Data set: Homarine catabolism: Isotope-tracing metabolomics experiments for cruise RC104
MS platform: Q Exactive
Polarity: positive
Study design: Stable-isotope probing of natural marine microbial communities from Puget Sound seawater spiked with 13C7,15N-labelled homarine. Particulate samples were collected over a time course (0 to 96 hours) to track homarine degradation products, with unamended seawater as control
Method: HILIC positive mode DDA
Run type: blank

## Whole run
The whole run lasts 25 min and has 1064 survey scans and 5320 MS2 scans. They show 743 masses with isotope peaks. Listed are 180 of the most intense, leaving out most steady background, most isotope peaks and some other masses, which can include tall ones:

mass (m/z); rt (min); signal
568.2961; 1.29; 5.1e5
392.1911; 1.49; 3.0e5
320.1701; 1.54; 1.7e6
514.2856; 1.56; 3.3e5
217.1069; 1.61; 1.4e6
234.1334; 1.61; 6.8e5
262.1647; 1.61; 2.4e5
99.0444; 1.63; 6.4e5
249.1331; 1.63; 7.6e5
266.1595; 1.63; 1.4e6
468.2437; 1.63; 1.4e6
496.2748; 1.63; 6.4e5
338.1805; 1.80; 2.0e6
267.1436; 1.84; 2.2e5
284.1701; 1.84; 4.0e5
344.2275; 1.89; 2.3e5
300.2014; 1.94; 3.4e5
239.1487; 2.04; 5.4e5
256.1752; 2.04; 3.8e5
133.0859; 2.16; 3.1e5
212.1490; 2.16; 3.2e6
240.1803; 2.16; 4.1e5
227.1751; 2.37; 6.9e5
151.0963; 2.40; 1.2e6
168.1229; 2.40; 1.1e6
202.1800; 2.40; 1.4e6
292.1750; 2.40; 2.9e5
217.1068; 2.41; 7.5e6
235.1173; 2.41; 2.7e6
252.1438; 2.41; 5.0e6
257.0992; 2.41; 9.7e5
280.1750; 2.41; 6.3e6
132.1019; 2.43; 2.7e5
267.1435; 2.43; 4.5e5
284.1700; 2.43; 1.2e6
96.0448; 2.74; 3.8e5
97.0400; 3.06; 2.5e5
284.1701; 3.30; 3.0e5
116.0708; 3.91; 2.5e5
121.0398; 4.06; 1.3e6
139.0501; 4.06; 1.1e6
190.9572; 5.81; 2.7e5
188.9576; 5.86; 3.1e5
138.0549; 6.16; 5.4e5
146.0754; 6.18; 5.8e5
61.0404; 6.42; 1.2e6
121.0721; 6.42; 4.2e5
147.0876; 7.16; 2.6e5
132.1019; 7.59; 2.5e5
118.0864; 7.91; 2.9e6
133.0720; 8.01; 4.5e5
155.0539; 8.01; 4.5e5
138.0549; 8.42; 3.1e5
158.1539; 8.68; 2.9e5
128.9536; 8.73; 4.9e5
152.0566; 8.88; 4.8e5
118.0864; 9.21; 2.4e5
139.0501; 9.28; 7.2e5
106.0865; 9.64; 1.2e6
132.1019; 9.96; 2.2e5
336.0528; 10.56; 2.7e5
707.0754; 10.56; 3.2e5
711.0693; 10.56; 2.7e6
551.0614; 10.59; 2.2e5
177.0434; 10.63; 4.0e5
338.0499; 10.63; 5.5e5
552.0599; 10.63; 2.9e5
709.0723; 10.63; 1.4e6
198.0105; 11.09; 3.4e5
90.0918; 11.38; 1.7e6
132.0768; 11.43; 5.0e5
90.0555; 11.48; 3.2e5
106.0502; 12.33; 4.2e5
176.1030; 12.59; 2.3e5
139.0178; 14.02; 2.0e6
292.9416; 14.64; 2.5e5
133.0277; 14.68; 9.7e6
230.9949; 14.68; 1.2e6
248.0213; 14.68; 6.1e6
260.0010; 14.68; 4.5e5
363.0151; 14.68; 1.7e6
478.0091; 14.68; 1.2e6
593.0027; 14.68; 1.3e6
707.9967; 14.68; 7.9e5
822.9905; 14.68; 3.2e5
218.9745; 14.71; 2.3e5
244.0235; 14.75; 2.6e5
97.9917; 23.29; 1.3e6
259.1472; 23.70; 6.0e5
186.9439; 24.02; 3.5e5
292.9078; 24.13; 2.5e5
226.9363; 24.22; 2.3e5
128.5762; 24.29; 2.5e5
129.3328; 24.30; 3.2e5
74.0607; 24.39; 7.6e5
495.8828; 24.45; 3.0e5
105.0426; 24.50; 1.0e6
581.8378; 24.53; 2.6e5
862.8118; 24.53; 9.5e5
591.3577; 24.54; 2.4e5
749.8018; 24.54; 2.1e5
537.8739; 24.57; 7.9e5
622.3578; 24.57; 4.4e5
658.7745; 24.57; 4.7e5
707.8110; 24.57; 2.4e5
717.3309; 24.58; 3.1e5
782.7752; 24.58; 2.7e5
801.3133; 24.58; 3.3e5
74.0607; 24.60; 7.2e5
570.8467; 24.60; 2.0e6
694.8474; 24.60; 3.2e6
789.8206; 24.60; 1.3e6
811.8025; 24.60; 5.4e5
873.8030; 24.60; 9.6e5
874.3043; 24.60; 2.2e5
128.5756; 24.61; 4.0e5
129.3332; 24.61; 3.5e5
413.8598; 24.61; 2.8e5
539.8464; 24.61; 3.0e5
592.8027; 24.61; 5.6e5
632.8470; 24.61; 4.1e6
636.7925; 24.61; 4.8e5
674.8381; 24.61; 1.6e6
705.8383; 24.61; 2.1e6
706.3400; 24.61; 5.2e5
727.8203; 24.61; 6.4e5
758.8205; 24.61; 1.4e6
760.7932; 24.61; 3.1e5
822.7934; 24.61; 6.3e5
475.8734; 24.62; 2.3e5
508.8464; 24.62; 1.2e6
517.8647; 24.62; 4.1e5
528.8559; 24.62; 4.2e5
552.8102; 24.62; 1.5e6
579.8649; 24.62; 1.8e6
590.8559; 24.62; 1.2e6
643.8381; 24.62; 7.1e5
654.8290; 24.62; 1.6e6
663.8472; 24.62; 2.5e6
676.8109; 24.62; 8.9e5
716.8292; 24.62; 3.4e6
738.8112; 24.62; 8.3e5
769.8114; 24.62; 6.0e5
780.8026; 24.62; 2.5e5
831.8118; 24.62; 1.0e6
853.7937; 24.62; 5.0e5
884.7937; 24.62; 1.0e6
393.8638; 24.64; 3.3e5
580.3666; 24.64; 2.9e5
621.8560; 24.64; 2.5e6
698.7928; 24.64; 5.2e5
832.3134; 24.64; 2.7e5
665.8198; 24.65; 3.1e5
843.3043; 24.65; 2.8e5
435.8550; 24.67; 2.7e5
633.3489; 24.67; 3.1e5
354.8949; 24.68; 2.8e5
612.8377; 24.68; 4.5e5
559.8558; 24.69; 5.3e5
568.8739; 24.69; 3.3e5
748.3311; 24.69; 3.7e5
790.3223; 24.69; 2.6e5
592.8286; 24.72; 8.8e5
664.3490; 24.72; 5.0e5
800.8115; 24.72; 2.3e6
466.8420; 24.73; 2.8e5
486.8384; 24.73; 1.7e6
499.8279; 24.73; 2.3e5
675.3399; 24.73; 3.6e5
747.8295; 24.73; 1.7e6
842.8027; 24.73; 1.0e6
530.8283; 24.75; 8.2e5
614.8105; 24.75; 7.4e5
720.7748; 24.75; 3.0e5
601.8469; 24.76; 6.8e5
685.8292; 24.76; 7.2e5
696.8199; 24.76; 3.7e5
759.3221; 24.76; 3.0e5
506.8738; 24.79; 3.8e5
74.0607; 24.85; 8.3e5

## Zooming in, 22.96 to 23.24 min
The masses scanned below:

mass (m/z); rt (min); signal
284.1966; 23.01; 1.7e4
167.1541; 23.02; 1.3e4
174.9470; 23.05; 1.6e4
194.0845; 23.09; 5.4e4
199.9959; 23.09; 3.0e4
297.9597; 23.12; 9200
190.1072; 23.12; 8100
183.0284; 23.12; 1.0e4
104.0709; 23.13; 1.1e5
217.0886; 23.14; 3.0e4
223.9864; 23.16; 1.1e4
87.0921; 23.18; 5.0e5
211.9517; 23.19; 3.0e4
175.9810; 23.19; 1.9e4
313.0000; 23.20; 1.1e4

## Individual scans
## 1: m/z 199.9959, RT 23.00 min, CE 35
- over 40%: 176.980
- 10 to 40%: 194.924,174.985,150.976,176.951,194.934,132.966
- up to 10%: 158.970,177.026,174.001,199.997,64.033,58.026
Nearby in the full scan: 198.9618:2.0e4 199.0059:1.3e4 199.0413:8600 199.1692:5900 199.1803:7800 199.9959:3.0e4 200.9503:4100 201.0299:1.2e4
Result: Likely inorganic or metal-containing ion. Estimated probability 0.80.

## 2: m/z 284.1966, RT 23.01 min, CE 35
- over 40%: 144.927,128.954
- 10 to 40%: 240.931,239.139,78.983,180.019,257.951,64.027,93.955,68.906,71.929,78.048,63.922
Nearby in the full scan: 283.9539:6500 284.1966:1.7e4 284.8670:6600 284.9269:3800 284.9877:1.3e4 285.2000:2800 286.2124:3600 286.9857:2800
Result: Likely inorganic or metal-containing ion. This scan alone may not settle the call. Estimated probability 0.78.

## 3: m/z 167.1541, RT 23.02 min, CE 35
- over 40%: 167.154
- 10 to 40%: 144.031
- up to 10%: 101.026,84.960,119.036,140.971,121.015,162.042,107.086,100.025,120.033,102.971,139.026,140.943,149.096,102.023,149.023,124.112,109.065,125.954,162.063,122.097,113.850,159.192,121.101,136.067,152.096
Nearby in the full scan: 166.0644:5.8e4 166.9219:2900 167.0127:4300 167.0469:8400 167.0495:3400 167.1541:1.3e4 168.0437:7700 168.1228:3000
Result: Ion formula probably C10H19N2+. The call may need more than this one scan. The spectrum may be mixed.

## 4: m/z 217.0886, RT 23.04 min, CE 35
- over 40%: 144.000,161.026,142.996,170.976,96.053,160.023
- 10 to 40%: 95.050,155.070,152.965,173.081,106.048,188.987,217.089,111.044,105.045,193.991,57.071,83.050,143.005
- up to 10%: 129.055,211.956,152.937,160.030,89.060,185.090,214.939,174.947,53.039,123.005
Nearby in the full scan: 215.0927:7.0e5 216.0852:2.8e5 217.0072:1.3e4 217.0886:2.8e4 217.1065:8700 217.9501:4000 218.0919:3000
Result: Neutral losses: C4H8 to 161.026. Low-mass fragments fit 129.055 C6H9O3+, 111.044 C6H7O2+, 95.050 C6H7O+, 89.060 C4H9O2+, 83.050 C5H7O+. Formula: undetermined. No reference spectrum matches.

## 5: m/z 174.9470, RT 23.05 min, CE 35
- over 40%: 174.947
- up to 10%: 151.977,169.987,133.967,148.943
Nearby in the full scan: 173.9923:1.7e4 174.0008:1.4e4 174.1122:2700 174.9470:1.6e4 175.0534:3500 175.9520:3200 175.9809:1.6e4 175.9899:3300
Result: Likely inorganic or metal-containing ion. Estimated probability 0.65.

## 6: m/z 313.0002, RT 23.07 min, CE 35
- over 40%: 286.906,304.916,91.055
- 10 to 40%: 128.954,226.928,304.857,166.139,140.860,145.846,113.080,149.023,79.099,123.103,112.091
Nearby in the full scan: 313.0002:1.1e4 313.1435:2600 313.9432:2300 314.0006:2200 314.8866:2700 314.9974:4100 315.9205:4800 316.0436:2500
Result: Likely inorganic or metal-containing ion. This scan alone may not settle the call. Estimated probability 0.78.

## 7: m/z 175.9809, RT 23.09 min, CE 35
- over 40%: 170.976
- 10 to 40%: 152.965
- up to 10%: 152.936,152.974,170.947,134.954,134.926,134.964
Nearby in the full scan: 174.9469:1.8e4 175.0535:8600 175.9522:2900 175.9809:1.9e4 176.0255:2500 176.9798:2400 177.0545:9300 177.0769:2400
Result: Likely inorganic or metal-containing ion. Estimated probability 0.80.

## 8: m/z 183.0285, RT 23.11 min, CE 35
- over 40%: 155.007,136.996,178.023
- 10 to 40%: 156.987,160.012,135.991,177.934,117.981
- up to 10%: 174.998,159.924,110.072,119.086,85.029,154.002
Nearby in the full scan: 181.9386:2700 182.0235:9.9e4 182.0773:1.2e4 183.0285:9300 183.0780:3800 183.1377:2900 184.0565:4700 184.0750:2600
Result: Low-mass fragments fit 85.029 C4H5O2+. Formula: undetermined. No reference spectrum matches.

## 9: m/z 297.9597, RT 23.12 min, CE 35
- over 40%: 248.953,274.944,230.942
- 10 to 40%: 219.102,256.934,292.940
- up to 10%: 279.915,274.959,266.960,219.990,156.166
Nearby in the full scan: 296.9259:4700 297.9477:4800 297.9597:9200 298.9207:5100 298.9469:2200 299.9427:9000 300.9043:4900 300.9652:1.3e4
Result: Likely inorganic or metal-containing ion. Estimated probability 0.80.

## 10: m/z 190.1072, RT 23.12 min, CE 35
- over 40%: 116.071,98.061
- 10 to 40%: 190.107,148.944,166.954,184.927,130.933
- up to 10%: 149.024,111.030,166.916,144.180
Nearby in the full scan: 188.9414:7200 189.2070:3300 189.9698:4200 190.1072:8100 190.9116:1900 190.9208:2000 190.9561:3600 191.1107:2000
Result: Low-mass fragments fit 116.071 C5H10NO2+, 98.061 C5H8NO+. Formula: undetermined. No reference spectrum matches.

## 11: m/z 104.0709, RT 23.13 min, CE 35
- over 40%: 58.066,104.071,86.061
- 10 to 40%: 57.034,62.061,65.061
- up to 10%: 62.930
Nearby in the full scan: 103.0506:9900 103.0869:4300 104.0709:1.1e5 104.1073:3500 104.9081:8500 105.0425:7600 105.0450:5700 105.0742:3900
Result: [M+H]+ of C4H9NO2; a weak lead is 3-aminoisobutanoic acid, CC(CN)C(=O)O or something close to it. Estimated probability 0.57.
Peak formulas, by exact mass: 57.034: C3H5O+ (CH5NO lost); 58.066: C3H8N+ (CH2O2 lost); 62.061: C2H8NO+ (C2H2O lost); 86.061: C4H8NO+ (H2O lost); 104.071: precursor
Candidates for C4H9NO2 [M+H]+, with the chance of each: 3-aminoisobutanoic acid, CC(CN)C(=O)O (35%); something else (65%)

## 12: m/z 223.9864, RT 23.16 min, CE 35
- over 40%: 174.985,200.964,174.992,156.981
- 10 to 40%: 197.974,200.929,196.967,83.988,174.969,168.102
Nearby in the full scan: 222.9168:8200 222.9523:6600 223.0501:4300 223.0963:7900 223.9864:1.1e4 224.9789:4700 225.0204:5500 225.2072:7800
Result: Likely inorganic or metal-containing ion. Estimated probability 0.65.

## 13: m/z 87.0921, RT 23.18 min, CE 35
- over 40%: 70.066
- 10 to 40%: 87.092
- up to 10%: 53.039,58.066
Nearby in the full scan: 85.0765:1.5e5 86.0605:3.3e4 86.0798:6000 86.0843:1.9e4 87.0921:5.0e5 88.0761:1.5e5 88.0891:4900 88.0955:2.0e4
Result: Likely formula C4H10N2 ([M+H]+, ion C4H11N2+). Estimated probability 0.87.
Peak formulas, by exact mass: 70.066: C4H8N+ (NH3 lost); 87.092: precursor

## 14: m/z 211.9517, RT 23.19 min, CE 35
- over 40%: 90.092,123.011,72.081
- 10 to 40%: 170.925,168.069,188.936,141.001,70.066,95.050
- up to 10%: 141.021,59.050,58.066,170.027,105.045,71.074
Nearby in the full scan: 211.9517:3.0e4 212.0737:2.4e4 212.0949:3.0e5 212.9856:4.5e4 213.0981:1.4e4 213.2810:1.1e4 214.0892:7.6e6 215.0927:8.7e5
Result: Formula: undetermined. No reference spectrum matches. The spectrum may be mixed.

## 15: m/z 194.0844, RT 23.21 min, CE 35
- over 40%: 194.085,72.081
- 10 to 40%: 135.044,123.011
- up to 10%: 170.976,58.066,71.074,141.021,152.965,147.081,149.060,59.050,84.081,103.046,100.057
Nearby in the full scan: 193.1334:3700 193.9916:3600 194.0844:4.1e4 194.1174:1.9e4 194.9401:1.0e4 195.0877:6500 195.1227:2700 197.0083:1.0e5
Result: Ion formula probably C7H16NO3S+. Estimated probability 0.77.
Peak formulas, by exact mass: 58.066: C3H8N+; 72.081: C4H10N+; 123.011: C3H7O3S+ (C4H9N lost); 194.085: precursor

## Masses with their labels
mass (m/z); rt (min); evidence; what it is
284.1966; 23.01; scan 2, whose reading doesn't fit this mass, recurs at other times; no label (perhaps background, or a peak's tail)
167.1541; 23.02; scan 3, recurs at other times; tentatively C10H19N2+ (the spectrum may be mixed) (perhaps background, or a peak's tail)
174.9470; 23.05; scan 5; probably an inorganic or metal-containing ion
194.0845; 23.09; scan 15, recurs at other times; tentatively C7H16NO3S+ (perhaps background, or a peak's tail)
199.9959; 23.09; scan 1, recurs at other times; probably an inorganic or metal-containing ion (perhaps background, or a peak's tail)
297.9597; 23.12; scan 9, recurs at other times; probably an inorganic or metal-containing ion (perhaps background, or a peak's tail)
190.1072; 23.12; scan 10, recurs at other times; no label (perhaps background, or a peak's tail)
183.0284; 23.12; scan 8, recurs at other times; no label (perhaps background, or a peak's tail)
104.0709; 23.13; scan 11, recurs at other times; tentatively 3-aminoisobutanoic acid or an isomer, C4H9NO2 [M+H]+ (perhaps background, or a peak's tail)
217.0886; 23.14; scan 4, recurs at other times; no label (perhaps background, or a peak's tail)
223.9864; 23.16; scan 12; probably an inorganic or metal-containing ion
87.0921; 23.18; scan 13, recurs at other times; probably C4H10N2 [M+H]+ (perhaps background, or a peak's tail)
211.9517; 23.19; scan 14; no label
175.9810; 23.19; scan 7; probably an inorganic or metal-containing ion
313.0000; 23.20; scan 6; probably an inorganic or metal-containing ion